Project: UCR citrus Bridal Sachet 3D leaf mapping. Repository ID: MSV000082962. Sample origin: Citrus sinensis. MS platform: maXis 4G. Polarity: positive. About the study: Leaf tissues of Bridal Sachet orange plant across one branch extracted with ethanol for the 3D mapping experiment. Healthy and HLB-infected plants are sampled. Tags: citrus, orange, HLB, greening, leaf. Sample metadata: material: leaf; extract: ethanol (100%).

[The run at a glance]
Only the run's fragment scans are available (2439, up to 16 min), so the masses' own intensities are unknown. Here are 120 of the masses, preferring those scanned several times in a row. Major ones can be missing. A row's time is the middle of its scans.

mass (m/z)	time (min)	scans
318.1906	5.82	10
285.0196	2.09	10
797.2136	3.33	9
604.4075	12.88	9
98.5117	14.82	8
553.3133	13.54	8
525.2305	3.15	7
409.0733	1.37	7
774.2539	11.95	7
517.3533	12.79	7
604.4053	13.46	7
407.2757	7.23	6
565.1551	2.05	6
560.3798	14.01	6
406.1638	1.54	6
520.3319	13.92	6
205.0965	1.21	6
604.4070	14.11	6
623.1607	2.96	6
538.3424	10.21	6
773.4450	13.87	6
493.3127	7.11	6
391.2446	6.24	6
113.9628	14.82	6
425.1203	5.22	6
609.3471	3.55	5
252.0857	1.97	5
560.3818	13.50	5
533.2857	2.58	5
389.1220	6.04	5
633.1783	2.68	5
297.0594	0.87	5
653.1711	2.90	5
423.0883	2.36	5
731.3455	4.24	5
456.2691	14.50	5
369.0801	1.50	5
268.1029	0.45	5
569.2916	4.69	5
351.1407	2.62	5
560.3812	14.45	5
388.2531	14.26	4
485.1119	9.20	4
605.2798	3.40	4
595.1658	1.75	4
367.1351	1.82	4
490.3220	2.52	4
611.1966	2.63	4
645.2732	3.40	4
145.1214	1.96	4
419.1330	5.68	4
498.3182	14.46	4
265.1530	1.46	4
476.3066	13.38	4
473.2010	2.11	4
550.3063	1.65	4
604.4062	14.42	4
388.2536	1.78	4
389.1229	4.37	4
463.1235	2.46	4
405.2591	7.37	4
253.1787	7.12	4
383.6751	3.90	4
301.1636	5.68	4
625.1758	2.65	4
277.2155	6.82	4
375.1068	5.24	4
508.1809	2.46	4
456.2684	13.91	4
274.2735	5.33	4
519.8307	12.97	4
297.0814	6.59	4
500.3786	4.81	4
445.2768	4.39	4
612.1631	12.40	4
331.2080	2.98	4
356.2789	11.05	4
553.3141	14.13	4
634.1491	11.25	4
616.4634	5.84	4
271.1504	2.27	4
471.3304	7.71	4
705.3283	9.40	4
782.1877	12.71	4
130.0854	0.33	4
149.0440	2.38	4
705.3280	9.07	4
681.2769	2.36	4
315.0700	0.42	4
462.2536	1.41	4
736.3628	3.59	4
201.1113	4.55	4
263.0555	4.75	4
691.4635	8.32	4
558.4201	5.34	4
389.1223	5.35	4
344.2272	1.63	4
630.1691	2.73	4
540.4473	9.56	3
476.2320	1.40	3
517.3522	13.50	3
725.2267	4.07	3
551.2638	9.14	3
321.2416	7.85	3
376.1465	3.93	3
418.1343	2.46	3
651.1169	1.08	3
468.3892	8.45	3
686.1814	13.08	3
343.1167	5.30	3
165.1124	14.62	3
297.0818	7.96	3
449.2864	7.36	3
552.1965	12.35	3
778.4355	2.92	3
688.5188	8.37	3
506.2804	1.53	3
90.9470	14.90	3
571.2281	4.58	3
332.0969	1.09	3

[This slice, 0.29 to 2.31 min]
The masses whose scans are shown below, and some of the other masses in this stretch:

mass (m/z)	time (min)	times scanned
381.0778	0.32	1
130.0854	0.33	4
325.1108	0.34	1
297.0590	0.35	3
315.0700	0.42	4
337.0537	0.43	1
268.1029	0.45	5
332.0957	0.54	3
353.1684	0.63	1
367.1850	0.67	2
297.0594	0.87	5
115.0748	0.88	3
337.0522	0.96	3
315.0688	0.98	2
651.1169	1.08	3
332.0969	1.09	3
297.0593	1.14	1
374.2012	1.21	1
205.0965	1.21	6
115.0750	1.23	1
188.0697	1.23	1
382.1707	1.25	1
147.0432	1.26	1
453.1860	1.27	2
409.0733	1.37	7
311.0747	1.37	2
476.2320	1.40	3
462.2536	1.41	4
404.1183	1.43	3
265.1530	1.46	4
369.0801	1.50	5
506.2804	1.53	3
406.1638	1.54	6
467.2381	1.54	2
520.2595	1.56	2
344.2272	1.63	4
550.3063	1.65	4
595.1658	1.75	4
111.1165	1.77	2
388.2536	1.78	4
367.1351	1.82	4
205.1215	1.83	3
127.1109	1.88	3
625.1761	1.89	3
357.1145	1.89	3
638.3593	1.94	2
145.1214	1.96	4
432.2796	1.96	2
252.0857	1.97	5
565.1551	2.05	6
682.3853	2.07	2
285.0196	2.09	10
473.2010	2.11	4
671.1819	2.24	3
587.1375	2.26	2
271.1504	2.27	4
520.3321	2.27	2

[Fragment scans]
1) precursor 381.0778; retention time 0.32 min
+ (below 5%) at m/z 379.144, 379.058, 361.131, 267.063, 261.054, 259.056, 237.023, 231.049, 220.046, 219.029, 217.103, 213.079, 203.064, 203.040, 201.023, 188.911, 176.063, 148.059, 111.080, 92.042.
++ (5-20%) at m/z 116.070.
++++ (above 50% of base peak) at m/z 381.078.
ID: Ion formula probably C12H22KO11+. Another ion of the same compound would help confirm this.

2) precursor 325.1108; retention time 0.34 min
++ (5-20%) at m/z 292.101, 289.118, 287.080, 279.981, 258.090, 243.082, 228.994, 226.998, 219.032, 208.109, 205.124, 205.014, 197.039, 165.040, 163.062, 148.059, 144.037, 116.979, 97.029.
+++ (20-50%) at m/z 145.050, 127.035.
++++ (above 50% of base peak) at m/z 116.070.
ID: Ion formula C12H21O10+; adduct and structure open. A better scan would help confirm this. Some main peaks are unassigned, so the spectrum may be mixed.

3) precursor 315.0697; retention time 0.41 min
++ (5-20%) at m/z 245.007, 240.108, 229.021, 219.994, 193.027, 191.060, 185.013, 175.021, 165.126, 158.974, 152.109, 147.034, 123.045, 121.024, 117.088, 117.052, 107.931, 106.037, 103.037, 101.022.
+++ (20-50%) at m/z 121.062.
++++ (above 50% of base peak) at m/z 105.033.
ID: Ion formula probably C14H11N4O5+. A better scan would help confirm this.
Peak assignments:
- 105.033: C7H5O+
- 121.024: C2H5N2O4+ loss of C12H6N2O
- 123.045: C7H7O2+ loss of C7H4N4O3
- 191.060: C13H7N2+ loss of CH4N2O5

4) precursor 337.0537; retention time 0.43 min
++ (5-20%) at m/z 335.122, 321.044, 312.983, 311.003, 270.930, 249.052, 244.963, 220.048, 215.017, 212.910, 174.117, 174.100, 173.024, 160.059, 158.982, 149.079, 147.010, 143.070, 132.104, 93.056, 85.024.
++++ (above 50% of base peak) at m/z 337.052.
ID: Ion formula C13H14NaO9+; adduct and structure open. Another ion of the same compound would help confirm this.

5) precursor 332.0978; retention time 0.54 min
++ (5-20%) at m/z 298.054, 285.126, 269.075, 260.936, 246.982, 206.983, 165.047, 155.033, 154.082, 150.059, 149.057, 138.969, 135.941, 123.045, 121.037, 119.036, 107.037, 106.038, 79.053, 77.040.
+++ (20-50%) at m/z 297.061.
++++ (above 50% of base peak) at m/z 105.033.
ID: C13H18NO9+; most likely C13H14O9 as [M+NH4]+. No structure assigned. A better scan would help confirm this.
Peak assignments:
- 79.053: C6H7+
- 105.033: C7H5O+
- 155.033: C7H7O4+ loss of C6H11NO5
- 297.061: C13H13O8+ loss of H2O + NH3
- 298.054: C12H12NO8+
Structure candidates for C13H14O9 [M+NH4]+, most likely first:
- 2-benzoyloxy-3,4,5-trihydroxyhexanedioic acid, O=C(OC(C(=O)O)C(O)C(O)C(O)C(=O)O)c1ccccc1 (0.45)
- O=C(OC(C(O)C(=O)O)C(O)C(O)C(=O)O)c1ccccc1 (in silico) (0.04)
- none of these (0.51)

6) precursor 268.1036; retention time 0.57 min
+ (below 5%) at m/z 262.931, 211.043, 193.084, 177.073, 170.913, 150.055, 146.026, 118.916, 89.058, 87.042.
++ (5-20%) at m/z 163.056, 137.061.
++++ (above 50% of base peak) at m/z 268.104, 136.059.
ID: Tentatively Adenosine, Nc1ncnc2c1ncn2C1OC(CO)C(O)C1O or a related isomer (C10H13N5O4, [M+H]+). A better scan would help confirm this.
Peak assignments:
- 136.059: C4H10NO4+ loss of C6H4N4
- 150.055: C8H8NO2+ loss of C2H6N4O2
- 268.104: C10H14N5O4+ (precursor)
Structure candidates for C10H13N5O4 [M+H]+, most likely first:
- Adenosine, Nc1ncnc2c1ncn2C1OC(CO)C(O)C1O (0.38)
- none of these (0.62)

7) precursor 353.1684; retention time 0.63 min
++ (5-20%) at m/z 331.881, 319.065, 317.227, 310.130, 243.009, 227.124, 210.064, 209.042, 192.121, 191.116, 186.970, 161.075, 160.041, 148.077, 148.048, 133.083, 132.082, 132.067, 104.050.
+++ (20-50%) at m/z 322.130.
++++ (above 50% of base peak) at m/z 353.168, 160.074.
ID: Tentatively CNCCc1c[nH]c2ccc(OC3OC(CO)C(O)C(O)C3O)cc12 or a related isomer (C17H24N2O6, [M+H]+). A better scan would help confirm this.
Peak assignments:
- 104.050: C7H6N+
- 132.082: C9H10N+
- 148.077: C9H10NO+
- 160.074: C10H10NO+ loss of C7H15NO5
- 191.116: C11H15N2O+ loss of C6H10O5
- 192.121: C8H18NO4+ loss of C9H7NO2
- 209.042: C10H9O5+ loss of C7H16N2O
- 227.124: C7H19N2O6+ loss of C10H6
- 310.130: C15H20NO6+ loss of C2H5N
- 322.130: C16H20NO6+ loss of CH5N
- 353.168: C17H25N2O6+ (precursor)

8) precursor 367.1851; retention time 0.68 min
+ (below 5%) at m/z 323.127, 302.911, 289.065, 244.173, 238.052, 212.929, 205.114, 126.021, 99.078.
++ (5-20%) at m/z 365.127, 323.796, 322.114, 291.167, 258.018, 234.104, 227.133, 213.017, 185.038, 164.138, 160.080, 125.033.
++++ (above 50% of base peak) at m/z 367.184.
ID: Ion formula C18H27N2O6+; adduct and structure open. A better scan would help confirm this.

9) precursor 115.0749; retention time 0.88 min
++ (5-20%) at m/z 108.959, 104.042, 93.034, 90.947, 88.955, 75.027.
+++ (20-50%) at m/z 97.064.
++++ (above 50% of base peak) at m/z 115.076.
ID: C6H11O2+; most likely C6H10O2 as [M+H]+. No structure assigned.

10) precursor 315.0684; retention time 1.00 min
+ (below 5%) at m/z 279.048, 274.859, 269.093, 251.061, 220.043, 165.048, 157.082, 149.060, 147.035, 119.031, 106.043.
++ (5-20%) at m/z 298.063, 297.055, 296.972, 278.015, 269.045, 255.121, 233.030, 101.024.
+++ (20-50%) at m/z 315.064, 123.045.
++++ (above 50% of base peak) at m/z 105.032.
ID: Ion formula probably C13H15O9+. Another ion of the same compound would help confirm this.
Peak assignments:
- 101.024: C4H5O3+
- 105.032: C7H5O+
- 123.045: C7H7O2+ loss of C6H8O7
- 233.030: C8H9O8+ loss of C5H6O

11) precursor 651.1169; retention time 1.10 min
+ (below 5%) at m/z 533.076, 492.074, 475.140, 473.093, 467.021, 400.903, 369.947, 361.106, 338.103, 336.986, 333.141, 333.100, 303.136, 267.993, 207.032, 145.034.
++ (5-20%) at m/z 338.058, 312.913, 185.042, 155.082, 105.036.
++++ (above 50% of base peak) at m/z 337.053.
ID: Ion formula probably C26H28NaO18+. Likely class: Tannins.
Peak assignments:
- 185.042: C6H10NaO5+

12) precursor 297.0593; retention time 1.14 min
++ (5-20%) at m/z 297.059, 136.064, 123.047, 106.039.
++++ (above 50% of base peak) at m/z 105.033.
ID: C13H13O8+; most likely C13H12O8 as [M+H]+. No structure assigned. A better scan would help confirm this.
Peak assignments:
- 105.033: C7H5O+ loss of C6H8O7
- 297.059: C13H13O8+ (precursor)
Structure candidates for C13H12O8 [M+H]+, most likely first:
- 2-(2-benzoyloxy-2-oxoethyl)-2-hydroxybutanedioic acid, O=C(O)CC(O)(CC(=O)OC(=O)c1ccccc1)C(=O)O (0.08)
- 2-benzoyloxypropane-1,2,3-tricarboxylic acid, O=C(O)CC(CC(=O)O)(OC(=O)c1ccccc1)C(=O)O (0.05)
- none of these (0.87)

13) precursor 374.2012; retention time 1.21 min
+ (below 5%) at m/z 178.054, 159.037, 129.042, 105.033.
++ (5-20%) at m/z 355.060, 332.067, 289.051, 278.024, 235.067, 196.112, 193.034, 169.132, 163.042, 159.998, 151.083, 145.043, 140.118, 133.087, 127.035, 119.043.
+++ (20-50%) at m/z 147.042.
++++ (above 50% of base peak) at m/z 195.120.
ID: Tentatively OCCOCCOCCOCCOC1OC(CO)C(O)C(O)C1O or a related isomer (C14H28O10, [M+NH4]+). Likely class: Organooxygen compounds. A better scan would help confirm this.
Peak assignments:
- 105.033: C7H5O+
- 193.034: C6H9O7+
- 195.120: C8H19O5+ loss of C6H13NO5

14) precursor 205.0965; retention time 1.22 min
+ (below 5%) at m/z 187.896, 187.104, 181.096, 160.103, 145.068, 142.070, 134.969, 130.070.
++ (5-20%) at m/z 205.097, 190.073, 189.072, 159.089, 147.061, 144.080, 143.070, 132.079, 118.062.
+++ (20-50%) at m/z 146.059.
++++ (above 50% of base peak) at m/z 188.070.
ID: Likely Tryptophan, NC(Cc1c[nH]c2ccccc12)C(=O)O (C11H12N2O2, [M+H]+). Likely class: Indoles and derivatives. A better scan would help confirm this.
Peak assignments:
- 132.079: C9H10N+ loss of C2H3NO2
- 144.080: C10H10N+ loss of CH3NO2
- 146.059: C9H8NO+ loss of C2H5NO
- 188.070: C11H10NO2+ loss of NH3
- 205.097: C11H13N2O2+ (precursor)
Structure candidates for C11H12N2O2 [M+H]+, most likely first:
- Tryptophan, NC(Cc1c[nH]c2ccccc12)C(=O)O (0.87)
- none of these (0.13)

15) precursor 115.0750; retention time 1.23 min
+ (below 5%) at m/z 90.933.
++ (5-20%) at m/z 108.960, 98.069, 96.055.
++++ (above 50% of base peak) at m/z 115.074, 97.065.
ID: C6H11O2+; most likely C6H10O2 as [M+H]+. No structure assigned. A better scan would help confirm this.
Peak assignments:
- 97.065: C6H9O+ loss of H2O
- 115.074: C6H11O2+ (precursor)
Structure candidates for C6H10O2 [M+H]+, most likely first:
- Gamma-Caprolactone, CCC1CCC(=O)O1 (0.25)
- none of these (0.75)

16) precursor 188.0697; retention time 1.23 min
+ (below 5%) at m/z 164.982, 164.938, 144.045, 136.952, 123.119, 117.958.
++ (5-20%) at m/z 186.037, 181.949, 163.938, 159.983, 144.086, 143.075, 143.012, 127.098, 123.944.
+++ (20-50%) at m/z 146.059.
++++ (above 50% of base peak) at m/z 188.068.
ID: Comes out with scan 14, and together they fit one molecule, C11H12N2O2, as [M+H]+ there and [M+H-NH3]+ here. That would make the ion C11H10NO2+.

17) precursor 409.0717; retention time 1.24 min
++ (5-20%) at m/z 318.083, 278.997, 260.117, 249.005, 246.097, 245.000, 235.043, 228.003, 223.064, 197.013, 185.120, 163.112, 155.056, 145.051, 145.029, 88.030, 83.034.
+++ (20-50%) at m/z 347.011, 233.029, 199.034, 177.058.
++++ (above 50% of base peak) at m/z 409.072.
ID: Ion formula probably C16H18NaO11+. A better scan would help confirm this.

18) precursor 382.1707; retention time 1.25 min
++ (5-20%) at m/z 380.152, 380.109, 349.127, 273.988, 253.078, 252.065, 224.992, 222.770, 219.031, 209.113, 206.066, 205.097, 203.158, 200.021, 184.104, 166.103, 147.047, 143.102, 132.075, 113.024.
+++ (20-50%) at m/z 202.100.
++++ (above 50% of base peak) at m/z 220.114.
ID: Ion formula C15H28NO10+; adduct and structure open. A better scan would help confirm this.

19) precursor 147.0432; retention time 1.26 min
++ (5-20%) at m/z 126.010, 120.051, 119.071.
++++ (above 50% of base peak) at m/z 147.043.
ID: Ion formula C9H7O2+; adduct and structure open. A better scan would help confirm this.

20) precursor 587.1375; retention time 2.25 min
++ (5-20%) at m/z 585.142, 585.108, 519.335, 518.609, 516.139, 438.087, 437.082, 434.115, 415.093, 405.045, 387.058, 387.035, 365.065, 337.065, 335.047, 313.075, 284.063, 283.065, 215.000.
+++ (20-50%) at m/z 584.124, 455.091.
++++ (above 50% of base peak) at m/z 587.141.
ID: Ion formula probably C26H28NaO14+.
Peak assignments:
- 335.047: C8H15O14+
- 337.065: C17H14NaO6+
- 387.035: C18H11O10+
- 387.058: C15H15O12+
- 455.091: C21H20NaO10+ loss of C5H8O4
- 587.141: C26H28NaO14+ (precursor)

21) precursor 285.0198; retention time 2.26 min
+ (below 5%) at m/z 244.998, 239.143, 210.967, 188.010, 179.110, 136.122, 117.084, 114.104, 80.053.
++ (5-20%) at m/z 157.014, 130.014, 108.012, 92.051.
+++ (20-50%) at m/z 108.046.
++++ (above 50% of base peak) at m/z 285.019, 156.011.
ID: Likely Sulfachloropyridazine, Nc1ccc(S(=O)(=O)Nc2ccc(Cl)nn2)cc1 (C10H9ClN4O2S, [M+H]+). Likely class: Benzene and substituted derivatives.
Peak assignments:
- 108.012: C2H6NO2S+ loss of C8H4ClN3
- 156.011: C6H6NO2S+ loss of C4H4ClN3
- 285.019: C10H10ClN4O2S+ (precursor)
Structure candidates for C10H9ClN4O2S [M+H]+, most likely first:
- Sulfachloropyridazine, Nc1ccc(S(=O)(=O)Nc2ccc(Cl)nn2)cc1 (0.87)
- Sulfaclozine, Nc1ccc(S(=O)(=O)Nc2cncc(Cl)n2)cc1 (0.04)
- none of these (0.09)

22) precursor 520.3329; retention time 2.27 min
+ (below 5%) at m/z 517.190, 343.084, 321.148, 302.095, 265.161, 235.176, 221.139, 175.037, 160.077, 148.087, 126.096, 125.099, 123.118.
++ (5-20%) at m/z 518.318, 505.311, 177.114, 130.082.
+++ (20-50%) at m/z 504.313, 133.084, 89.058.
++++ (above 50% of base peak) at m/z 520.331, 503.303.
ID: Likely undecaethylene glycol, OCCOCCOCCOCCOCCOCCOCCOCCOCCOCCOCCO (C22H46O12, [M+NH4]+). Likely class: Organooxygen compounds.
Peak assignments:
- 89.058: C4H9O2+
- 175.037: C10H7O3+
- 503.303: C22H47O12+ loss of NH3
- 520.331: C22H50NO12+ (precursor)
Structure candidates for C22H46O12 [M+NH4]+, most likely first:
- undecaethylene glycol, OCCOCCOCCOCCOCCOCCOCCOCCOCCOCCOCCO (0.81)
- none of these (0.19)

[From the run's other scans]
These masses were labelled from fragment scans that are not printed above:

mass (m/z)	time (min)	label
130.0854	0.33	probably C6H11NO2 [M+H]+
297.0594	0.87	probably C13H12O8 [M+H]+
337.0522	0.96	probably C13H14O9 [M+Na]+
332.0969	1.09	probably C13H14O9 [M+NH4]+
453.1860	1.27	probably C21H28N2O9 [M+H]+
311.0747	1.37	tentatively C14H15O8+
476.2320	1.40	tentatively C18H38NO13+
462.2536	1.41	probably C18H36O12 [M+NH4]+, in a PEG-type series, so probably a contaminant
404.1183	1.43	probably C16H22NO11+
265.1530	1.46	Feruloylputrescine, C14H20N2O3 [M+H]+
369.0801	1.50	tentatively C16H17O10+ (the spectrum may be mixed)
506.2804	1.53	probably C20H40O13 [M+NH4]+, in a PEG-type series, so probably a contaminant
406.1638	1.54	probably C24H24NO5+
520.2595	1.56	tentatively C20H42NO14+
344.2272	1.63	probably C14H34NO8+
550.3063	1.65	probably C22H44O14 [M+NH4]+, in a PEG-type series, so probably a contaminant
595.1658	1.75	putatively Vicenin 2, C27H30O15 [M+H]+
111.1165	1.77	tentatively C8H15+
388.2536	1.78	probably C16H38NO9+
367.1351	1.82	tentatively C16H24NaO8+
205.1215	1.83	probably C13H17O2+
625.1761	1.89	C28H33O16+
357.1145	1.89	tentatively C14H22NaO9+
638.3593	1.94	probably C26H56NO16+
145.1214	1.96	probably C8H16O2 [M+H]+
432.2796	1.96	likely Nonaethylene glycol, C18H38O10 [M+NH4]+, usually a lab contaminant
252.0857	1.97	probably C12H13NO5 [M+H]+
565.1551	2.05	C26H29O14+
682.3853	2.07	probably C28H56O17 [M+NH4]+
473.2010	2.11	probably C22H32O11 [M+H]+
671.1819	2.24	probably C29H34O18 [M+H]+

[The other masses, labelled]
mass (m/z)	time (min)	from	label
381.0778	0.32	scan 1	tentatively C12H22KO11+
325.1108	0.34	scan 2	probably C12H21O10+ (the spectrum may be mixed)
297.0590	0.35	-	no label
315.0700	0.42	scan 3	tentatively C14H11N4O5+
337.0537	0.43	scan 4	probably C13H14NaO9+
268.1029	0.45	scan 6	tentatively Adenosine or an isomer, C10H13N5O4 [M+H]+
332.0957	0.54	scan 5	probably C13H14O9 [M+NH4]+
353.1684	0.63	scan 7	tentatively CNCCc1c[nH]c2ccc(OC3OC(CO)C(O)C(O)C3O)cc12 or an isomer, C17H24N2O6 [M+H]+
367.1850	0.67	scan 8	probably C18H27N2O6+
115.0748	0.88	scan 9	probably C6H10O2 [M+H]+
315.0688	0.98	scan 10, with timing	probably [M+H]+ of the molecule that gives 337.0522 (C13H14O9)
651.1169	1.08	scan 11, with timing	probably [2M+Na]+ of the molecule that gives 332.0969 (C13H14O9)
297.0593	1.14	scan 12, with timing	probably [M+H-H2O]+ of the molecule that gives 332.0969 (C13H14O9)
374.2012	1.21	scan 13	tentatively OCCOCCOCCOCCOC1OC(CO)C(O)C(O)C1O or an isomer, C14H28O10 [M+NH4]+, usually a lab contaminant
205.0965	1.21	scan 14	likely Tryptophan, C11H12N2O2 [M+H]+
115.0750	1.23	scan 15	probably C6H10O2 [M+H]+
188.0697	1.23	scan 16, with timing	probably [M+H-NH3]+ of the molecule that gives 205.0965 (likely Tryptophan)
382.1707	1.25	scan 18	probably C15H28NO10+
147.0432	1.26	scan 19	probably C9H7O2+
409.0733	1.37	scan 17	tentatively C16H18NaO11+
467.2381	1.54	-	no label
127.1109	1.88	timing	probably [M+H-H2O]+ of the molecule that gives 145.1214 (C8H16O2)
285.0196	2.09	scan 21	likely Sulfachloropyridazine, C10H9ClN4O2S [M+H]+, often an added standard
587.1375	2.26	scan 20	tentatively C26H28NaO14+
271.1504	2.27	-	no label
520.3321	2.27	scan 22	likely undecaethylene glycol, C22H46O12 [M+NH4]+, usually a lab contaminant

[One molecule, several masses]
- At 0.96 min, 2 masses probably come from one molecule, C13H14O9: 337.0522 [M+Na]+ and 315.0688 [M+H]+.
- At 1.09 min, 3 masses probably come from one molecule, C13H14O9: 332.0969 [M+NH4]+, 297.0593 [M+H-H2O]+ and 651.1169 [2M+Na]+.
- At 1.21 min, 2 masses probably come from one molecule, likely Tryptophan (C11H12N2O2): 205.0965 [M+H]+ and 188.0697 [M+H-NH3]+.
- At 1.96 min, 2 masses probably come from one molecule, C8H16O2: 145.1214 [M+H]+ and 127.1109 [M+H-H2O]+.